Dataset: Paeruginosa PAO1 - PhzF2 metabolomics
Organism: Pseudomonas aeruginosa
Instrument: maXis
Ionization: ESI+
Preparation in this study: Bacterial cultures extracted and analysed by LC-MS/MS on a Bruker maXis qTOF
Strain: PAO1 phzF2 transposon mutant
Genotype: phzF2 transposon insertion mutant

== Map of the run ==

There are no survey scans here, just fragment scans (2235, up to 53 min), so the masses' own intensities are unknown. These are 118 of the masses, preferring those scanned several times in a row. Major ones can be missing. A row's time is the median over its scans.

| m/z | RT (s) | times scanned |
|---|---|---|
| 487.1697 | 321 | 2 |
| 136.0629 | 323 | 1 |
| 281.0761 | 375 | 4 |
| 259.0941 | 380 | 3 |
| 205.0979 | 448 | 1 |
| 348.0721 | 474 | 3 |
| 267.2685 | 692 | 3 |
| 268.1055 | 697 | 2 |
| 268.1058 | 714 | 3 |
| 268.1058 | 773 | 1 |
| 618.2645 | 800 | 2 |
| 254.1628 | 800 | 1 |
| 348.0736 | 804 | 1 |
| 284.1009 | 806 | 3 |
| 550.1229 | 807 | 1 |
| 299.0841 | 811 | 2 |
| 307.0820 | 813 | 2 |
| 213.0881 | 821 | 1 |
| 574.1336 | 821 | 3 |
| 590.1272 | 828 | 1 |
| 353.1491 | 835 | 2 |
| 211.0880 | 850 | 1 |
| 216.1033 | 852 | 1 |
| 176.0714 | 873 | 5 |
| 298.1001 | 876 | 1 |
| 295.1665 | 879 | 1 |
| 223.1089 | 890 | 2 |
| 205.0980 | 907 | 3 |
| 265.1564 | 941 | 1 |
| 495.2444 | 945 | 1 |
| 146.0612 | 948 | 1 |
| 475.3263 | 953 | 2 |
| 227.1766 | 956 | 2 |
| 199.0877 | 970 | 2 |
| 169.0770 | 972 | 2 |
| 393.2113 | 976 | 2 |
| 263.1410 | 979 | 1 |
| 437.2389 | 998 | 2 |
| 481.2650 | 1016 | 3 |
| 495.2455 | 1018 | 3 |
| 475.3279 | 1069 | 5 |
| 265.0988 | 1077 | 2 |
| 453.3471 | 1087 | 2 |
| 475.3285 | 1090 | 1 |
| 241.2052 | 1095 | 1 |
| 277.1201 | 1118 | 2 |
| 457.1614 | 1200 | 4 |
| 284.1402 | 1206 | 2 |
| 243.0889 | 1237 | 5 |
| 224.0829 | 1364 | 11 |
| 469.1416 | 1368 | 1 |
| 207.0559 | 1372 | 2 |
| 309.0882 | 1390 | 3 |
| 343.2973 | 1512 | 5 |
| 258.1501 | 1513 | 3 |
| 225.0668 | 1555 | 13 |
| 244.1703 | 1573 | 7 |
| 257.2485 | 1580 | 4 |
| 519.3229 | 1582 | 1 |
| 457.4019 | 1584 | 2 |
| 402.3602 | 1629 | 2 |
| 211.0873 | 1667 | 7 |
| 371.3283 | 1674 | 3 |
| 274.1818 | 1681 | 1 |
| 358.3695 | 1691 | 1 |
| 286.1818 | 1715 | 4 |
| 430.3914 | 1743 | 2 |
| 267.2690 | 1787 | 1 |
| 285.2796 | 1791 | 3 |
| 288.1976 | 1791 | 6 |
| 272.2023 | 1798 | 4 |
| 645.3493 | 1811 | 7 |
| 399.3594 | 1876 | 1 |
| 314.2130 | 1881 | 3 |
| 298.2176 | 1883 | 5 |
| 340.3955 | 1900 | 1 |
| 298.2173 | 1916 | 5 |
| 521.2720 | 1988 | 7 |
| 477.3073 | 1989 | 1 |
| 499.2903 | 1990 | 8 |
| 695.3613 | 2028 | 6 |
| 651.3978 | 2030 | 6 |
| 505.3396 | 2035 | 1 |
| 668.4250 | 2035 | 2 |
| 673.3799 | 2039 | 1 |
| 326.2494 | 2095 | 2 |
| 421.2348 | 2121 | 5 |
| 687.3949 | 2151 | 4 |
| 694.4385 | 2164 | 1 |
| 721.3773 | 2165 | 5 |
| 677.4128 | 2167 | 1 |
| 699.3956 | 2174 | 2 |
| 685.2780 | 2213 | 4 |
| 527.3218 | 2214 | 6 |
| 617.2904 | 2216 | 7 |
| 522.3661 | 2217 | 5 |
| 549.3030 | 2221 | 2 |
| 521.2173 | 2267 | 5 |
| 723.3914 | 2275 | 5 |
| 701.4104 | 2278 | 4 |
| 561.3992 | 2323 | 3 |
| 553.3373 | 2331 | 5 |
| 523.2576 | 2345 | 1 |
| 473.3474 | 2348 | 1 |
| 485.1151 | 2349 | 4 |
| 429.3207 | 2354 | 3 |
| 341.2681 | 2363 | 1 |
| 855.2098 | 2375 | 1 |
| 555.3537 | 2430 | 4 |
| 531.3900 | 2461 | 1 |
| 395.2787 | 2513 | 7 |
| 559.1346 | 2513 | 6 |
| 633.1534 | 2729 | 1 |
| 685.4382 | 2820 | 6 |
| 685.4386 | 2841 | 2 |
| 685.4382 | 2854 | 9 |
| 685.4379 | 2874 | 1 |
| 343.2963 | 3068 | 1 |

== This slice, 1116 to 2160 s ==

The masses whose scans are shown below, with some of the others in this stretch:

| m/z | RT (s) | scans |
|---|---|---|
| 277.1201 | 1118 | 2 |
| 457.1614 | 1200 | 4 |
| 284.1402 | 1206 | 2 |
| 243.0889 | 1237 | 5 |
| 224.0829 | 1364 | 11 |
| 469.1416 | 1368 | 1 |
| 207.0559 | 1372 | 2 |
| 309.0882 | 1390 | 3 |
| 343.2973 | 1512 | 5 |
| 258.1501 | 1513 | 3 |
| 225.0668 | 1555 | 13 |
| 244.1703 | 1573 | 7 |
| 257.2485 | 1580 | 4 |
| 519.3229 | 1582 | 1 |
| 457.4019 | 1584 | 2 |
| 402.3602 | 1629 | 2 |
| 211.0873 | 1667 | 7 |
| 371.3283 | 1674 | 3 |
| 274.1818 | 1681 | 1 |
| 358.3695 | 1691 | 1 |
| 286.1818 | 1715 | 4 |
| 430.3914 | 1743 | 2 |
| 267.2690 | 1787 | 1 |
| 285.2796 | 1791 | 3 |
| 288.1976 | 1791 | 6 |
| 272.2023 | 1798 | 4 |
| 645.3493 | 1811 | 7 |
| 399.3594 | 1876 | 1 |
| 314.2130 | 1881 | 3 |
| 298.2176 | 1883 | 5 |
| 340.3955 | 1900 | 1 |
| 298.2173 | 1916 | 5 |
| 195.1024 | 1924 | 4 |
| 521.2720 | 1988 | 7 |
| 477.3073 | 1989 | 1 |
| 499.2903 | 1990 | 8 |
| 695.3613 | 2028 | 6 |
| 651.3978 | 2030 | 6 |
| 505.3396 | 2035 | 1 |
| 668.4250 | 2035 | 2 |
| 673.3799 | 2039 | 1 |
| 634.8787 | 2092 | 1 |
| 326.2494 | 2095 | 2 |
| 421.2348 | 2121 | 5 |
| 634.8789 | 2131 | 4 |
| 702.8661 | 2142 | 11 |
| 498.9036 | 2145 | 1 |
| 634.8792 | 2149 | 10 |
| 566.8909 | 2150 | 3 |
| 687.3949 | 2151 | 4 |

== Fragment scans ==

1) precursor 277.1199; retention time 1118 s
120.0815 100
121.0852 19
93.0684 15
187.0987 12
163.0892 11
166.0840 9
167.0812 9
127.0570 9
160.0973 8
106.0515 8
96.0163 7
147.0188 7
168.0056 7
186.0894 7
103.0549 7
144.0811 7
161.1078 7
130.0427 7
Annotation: Likely formula C14H16N2O4 ([M+H]+, ion C14H17N2O4+). Estimated probability 0.84. Likely class: Carboxylic acids and derivatives.
Annotated peaks: m/z 93.0684 C7H9+; m/z 103.0549 C8H7+; m/z 106.0515 C3H8NO3+; m/z 120.0815 C8H10N+; m/z 144.0811 C10H10N+; m/z 161.1078 C10H13N2+; m/z 167.0812 C8H11N2O2+

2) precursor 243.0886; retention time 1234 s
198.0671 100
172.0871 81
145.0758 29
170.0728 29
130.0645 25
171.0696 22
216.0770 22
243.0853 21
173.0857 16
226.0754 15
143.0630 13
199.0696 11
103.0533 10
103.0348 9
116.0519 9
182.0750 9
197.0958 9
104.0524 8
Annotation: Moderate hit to lumichrome, Cc1cc2nc3[nH]c(=O)[nH]c(=O)c3nc2cc1C; C12H10N4O2 as [M+H]+. The formula is firmer than the structure.
Annotated peaks: m/z 103.0533 C8H7+; m/z 130.0645 C9H8N+; m/z 145.0758 C9H9N2+; m/z 172.0871 C10H10N3+; m/z 198.0671 C11H8N3O+; m/z 216.0770 C11H10N3O2+; m/z 243.0853 C12H11N4O2+ (precursor)

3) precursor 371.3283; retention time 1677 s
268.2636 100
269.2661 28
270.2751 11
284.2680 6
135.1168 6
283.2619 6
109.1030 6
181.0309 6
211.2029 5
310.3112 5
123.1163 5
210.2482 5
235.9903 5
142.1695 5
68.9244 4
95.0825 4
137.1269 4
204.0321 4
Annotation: Composition C21H43N2O3+; not identified further. Estimated probability 0.92.
Annotated peaks: m/z 123.1163 C9H15+; m/z 135.1168 C10H15+; m/z 268.2636 C17H34NO+; m/z 283.2619 C18H35O2+; m/z 310.3112 C20H40NO+

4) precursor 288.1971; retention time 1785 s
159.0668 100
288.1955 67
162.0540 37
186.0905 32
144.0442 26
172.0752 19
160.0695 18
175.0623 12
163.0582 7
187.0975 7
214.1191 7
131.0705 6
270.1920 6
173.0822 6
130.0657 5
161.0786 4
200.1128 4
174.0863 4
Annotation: Composition C18H26NO2+; not identified further. Estimated probability 1.00.
Annotated peaks: m/z 130.0657 C9H8N+; m/z 144.0442 C9H6NO+; m/z 162.0540 C9H8NO2+; m/z 172.0752 C11H10NO+; m/z 186.0905 C12H12NO+; m/z 288.1955 C18H26NO2+ (precursor)

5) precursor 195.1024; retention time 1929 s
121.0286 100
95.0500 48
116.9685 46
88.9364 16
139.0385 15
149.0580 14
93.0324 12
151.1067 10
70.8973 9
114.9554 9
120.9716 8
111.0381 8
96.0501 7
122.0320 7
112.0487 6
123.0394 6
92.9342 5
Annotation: Likely formula C11H14O3 ([M+H]+, ion C11H15O3+). Estimated probability 0.82.
Candidates for C11H14O3 [M+H]+, with the chance of each: Butyl paraben, CCCCOC(=O)c1ccc(O)cc1, p=0.13; Isobutyl 4-hydroxybenzoate, CC(C)COC(=O)c1ccc(O)cc1, p=0.07; Isobutyl salicylate, CC(C)COC(=O)c1ccccc1O, p=0.06; none of these, p=0.74
Annotated peaks: m/z 93.0324 C6H5O+; m/z 95.0500 C6H7O+; m/z 121.0286 C7H5O2+; m/z 139.0385 C7H7O3+

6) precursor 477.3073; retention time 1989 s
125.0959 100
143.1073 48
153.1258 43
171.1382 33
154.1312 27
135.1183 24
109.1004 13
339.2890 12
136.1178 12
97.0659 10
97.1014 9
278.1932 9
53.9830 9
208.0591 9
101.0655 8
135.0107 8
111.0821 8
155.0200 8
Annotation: Likely formula C24H44O9 ([M+H]+, ion C24H45O9+). Estimated probability 0.80.
Annotated peaks: m/z 97.0659 C6H9O+; m/z 97.1014 C7H13+; m/z 109.1004 C8H13+; m/z 111.0821 C7H11O+; m/z 125.0959 C8H13O+; m/z 135.1183 C10H15+; m/z 143.1073 C8H15O2+; m/z 171.1382 C10H19O2+; m/z 339.2890 C21H39O3+

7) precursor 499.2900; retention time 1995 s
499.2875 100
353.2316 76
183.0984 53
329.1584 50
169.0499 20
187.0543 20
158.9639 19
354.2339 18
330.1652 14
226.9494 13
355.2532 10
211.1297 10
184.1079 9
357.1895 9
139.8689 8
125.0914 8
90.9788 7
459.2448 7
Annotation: Appears at about the same time as scan 6, and the two masses fit one molecule, C24H44O9, as [M+H]+ there and [M+Na]+ here. Tentatively CCCCCCCC(CC(=O)O)OC(=O)CC(CCCCC)OC1OC(C)C(O)C(O)C1O or a related isomer (C24H44O9, [M+Na]+). Estimated probability 0.52. Likely class: Fatty Acyls.
Candidates for C24H44O9 [M+Na]+, with the chance of each: CCCCCCCC(CC(=O)O)OC(=O)CC(CCCCC)OC1OC(C)C(O)C(O)C1O, p=0.14; CCCCCCCC(CC(=O)OC(CCCCC)CC(=O)O)OC1OC(C)C(O)C(O)C1O (in silico), p=0.05; none of these, p=0.81
Annotated peaks: m/z 90.9788 C3NaO2+; m/z 169.0499 C8H9O4+; m/z 183.0984 C8H16NaO3+; m/z 211.1297 C10H20NaO3+; m/z 499.2875 C24H44NaO9+ (precursor)

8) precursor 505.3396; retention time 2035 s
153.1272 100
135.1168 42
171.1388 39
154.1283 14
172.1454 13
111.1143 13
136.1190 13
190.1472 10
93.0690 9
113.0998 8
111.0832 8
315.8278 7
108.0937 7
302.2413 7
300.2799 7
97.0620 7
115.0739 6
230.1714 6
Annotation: Tentative composition C26H49O9+. This spectrum alone may not be enough to confirm it. Estimated probability 0.67.
Candidates for C26H48O9 [M+H]+, with the chance of each: Rha-C10-C10, CCCCCCCC(CC(=O)O)OC(=O)CC(CCCCCCC)OC1OC(C)C(O)C(O)C1O, p=0.16; none of these, p=0.84
Annotated peaks: m/z 93.0690 C7H9+; m/z 115.0739 C6H11O2+; m/z 135.1168 C10H15+; m/z 153.1272 C10H17O+; m/z 171.1388 C10H19O2+

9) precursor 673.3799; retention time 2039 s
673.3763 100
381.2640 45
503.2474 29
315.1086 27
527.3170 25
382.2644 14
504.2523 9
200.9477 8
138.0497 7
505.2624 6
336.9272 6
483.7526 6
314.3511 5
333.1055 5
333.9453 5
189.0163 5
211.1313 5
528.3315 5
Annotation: Tentative composition C32H58NaO13+. Estimated probability 0.77.
Candidates for C32H58O13 [M+Na]+, with the chance of each: Rha-Rha-C10-C10, CCCCCCCC(CC(=O)O)OC(=O)CC(CCCCCCC)OC1OC(C)C(O)C(O)C1OC1OC(C)C(O)C(O)C1O, p=0.39; CCCCCCCC(CC(=O)O)OC(=O)CC(CCCCCCC)OC1OC(C)C(O)C(OC2OC(C)C(O)C(O)C2O)C1O, p=0.10; CCCCCC(C)C(CC(=O)O)OC(=O)CC(OC1OC(C)C(O)C(O)C1OC1OC(C)C(O)C(O)C1O)C(C)CCCCC, p=0.05; CC1OC(OC2C(OCCCCCCCCCC(=O)OCCCCCCCCCC(=O)O)OC(C)C(O)C2O)C(O)C(O)C1O, p=0.03; none of these, p=0.43
Annotated peaks: m/z 315.1086 C14H19O8+; m/z 333.1055 C10H21O12+; m/z 527.3170 C26H48NaO9+; m/z 673.3763 C32H58NaO13+ (precursor)

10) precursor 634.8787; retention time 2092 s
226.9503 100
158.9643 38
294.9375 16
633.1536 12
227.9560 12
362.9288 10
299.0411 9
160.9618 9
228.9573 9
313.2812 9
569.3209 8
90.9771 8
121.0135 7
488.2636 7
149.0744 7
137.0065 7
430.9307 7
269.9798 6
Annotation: Likely salt cluster ion. Estimated probability 0.80.

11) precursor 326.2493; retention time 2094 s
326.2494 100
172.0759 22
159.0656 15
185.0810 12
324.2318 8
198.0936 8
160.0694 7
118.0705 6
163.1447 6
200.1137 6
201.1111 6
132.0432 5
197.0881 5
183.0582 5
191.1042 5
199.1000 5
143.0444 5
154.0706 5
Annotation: Composition C22H32NO+; not identified further.

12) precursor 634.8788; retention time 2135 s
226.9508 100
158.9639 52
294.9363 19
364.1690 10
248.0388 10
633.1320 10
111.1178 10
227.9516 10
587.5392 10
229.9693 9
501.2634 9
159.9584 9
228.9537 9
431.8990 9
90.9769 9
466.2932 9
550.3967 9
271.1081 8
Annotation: Likely salt cluster ion. This scan alone may not settle the call. Estimated probability 0.78.

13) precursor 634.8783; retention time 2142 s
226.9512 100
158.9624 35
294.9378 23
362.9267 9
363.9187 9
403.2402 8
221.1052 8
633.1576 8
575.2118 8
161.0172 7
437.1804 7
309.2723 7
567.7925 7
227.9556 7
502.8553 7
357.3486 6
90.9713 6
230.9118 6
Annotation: Likely salt cluster ion. This scan alone may not settle the call. Estimated probability 0.77.

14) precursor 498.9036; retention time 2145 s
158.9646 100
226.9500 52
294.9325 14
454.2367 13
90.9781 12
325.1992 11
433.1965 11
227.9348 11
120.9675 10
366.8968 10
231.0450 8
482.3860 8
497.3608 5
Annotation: Likely salt cluster ion. Estimated probability 0.80.

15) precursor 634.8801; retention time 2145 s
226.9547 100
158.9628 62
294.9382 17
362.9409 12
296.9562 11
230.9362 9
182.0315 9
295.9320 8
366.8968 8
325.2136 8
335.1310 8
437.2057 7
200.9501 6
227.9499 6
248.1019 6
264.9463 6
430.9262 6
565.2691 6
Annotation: Likely salt cluster ion. This scan alone may not settle the call. Estimated probability 0.78.

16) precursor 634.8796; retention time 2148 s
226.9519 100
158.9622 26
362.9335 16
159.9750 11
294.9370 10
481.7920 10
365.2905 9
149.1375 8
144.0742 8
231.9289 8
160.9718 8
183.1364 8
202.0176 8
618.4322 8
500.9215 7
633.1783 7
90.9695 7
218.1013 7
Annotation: Likely salt cluster ion. This scan alone may not settle the call. Estimated probability 0.78.

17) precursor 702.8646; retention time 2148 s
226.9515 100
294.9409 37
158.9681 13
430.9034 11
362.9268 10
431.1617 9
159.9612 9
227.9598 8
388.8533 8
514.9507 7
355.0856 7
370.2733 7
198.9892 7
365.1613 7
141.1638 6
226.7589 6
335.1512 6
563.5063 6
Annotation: Formula: undetermined. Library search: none.

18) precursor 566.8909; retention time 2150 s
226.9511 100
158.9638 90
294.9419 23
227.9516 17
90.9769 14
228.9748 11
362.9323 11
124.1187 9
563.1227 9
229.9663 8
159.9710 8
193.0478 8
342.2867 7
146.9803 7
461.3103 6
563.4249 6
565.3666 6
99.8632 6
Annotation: Likely salt cluster ion. Estimated probability 0.86.

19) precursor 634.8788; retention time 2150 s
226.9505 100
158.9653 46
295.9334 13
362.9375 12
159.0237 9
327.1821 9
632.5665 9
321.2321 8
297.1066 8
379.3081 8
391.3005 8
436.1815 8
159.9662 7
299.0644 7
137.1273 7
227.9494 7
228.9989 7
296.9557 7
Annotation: Likely salt cluster ion. This scan alone may not settle the call. Estimated probability 0.78.

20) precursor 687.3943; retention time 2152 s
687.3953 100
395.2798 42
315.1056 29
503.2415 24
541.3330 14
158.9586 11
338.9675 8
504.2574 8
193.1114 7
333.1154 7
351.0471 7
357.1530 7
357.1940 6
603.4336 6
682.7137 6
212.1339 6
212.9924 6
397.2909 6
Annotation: Tentative composition C33H60NaO13+.

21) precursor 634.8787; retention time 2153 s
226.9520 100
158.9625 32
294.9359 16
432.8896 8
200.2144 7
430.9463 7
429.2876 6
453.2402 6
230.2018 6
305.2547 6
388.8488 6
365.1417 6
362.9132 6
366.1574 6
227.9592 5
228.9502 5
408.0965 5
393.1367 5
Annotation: Likely salt cluster ion. Estimated probability 0.80.

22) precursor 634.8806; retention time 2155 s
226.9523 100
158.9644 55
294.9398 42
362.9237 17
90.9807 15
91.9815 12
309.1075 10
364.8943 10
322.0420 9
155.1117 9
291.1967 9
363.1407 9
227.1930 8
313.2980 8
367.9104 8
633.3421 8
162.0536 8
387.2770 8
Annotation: Likely salt cluster ion. This scan alone may not settle the call. Estimated probability 0.78.

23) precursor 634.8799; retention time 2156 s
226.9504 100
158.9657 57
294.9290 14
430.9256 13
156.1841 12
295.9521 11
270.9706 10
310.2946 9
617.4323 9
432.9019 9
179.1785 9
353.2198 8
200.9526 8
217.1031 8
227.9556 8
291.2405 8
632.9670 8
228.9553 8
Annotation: Likely salt cluster ion. This scan alone may not settle the call. Estimated probability 0.78.

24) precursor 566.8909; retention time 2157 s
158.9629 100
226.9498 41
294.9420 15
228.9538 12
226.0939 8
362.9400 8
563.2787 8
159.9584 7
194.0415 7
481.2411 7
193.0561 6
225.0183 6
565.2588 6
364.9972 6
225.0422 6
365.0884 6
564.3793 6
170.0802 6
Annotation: Likely salt cluster ion. This scan alone may not settle the call. Estimated probability 0.84.

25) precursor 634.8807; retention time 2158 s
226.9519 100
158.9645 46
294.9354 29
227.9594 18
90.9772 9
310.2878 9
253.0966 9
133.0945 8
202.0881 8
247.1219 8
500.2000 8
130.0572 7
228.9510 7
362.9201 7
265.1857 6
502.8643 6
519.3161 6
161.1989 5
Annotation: Likely salt cluster ion. Estimated probability 0.80.

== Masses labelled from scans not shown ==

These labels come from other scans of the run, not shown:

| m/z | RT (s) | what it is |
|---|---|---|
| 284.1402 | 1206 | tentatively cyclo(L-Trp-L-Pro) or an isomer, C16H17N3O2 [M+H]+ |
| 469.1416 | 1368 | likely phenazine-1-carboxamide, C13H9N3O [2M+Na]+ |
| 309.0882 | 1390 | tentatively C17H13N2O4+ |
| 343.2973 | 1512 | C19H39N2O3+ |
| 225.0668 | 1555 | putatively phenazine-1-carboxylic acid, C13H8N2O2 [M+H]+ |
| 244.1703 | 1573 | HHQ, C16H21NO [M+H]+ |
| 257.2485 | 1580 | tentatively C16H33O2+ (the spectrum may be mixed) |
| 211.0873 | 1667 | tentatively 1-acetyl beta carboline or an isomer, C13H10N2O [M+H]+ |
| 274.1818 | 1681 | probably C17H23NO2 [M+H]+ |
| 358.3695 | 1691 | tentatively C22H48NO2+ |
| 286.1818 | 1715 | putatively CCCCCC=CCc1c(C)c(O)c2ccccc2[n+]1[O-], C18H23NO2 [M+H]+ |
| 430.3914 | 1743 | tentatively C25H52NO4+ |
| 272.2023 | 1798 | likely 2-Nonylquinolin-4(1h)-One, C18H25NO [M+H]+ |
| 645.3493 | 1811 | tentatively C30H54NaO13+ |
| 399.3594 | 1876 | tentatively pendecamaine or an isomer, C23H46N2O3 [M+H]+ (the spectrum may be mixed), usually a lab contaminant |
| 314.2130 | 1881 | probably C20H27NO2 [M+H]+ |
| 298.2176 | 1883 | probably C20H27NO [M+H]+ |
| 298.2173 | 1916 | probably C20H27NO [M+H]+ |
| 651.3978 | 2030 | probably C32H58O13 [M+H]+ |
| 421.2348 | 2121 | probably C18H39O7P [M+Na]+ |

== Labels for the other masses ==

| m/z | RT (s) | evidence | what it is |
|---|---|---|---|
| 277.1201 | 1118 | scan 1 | probably C14H16N2O4 [M+H]+ |
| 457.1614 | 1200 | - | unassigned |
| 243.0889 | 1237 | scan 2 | tentatively lumichrome or an isomer, C12H10N4O2 [M+H]+ |
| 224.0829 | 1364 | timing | probably [M+H]+ of the molecule that gives 469.1416 (likely phenazine-1-carboxamide) |
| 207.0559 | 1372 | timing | probably [M+H-NH3]+ of the molecule that gives 469.1416 (likely phenazine-1-carboxamide) |
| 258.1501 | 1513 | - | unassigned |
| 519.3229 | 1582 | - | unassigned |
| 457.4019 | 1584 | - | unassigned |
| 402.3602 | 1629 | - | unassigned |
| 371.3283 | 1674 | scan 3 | C21H43N2O3+ |
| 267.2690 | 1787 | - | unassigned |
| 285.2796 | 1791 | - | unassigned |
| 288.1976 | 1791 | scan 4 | C18H26NO2+ |
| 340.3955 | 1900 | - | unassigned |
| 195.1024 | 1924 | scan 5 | probably C11H14O3 [M+H]+ |
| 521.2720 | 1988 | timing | probably [M+2Na-H]+ of the molecule that gives 499.2903 (C24H44O9) |
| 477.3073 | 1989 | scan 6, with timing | probably [M+H]+ of the molecule that gives 499.2903 (C24H44O9) |
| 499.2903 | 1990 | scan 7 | tentatively CCCCCCCC(CC(=O)O)OC(=O)CC(CCCCC)OC1OC(C)C(O)C(O)C1O or an isomer, C24H44O9 [M+Na]+ |
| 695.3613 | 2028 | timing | probably [M+2Na-H]+ of the molecule that gives 651.3978 (C32H58O13) |
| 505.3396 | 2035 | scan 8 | tentatively C26H49O9+ |
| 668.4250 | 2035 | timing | probably [M+NH4]+ of the molecule that gives 651.3978 (C32H58O13) |
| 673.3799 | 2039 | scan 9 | tentatively C32H58NaO13+ |
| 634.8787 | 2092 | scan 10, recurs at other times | probably a salt cluster ion (perhaps background, or a peak's tail) |
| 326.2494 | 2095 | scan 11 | probably C22H32NO+ |
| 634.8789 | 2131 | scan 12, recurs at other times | probably a salt cluster ion (perhaps background, or a peak's tail) |
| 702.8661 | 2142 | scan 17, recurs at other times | unassigned (perhaps background, or a peak's tail) |
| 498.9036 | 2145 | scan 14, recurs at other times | probably a salt cluster ion (perhaps background, or a peak's tail) |
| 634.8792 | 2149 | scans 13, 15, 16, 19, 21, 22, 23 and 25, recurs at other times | probably a salt cluster ion (perhaps background, or a peak's tail) |
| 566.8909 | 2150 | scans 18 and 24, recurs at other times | probably a salt cluster ion (perhaps background, or a peak's tail) |
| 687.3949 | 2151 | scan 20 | tentatively C33H60NaO13+ |

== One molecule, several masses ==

- At 1368 s, 3 masses probably come from one molecule, likely phenazine-1-carboxamide (C13H9N3O): 469.1416 [2M+Na]+, 224.0829 [M+H]+ and 207.0559 [M+H-NH3]+.
- At 1990 s, 3 masses probably come from one molecule, tentatively CCCCCCCC(CC(=O)O)OC(=O)CC(CCCCC)OC1OC(C)C(O)C(O)C1O or an isomer (C24H44O9): 499.2903 [M+Na]+, 477.3073 [M+H]+ and 521.2720 [M+2Na-H]+.
- At 2030 s, 3 masses probably come from one molecule, C32H58O13: 651.3978 [M+H]+, 668.4250 [M+NH4]+ and 695.3613 [M+2Na-H]+.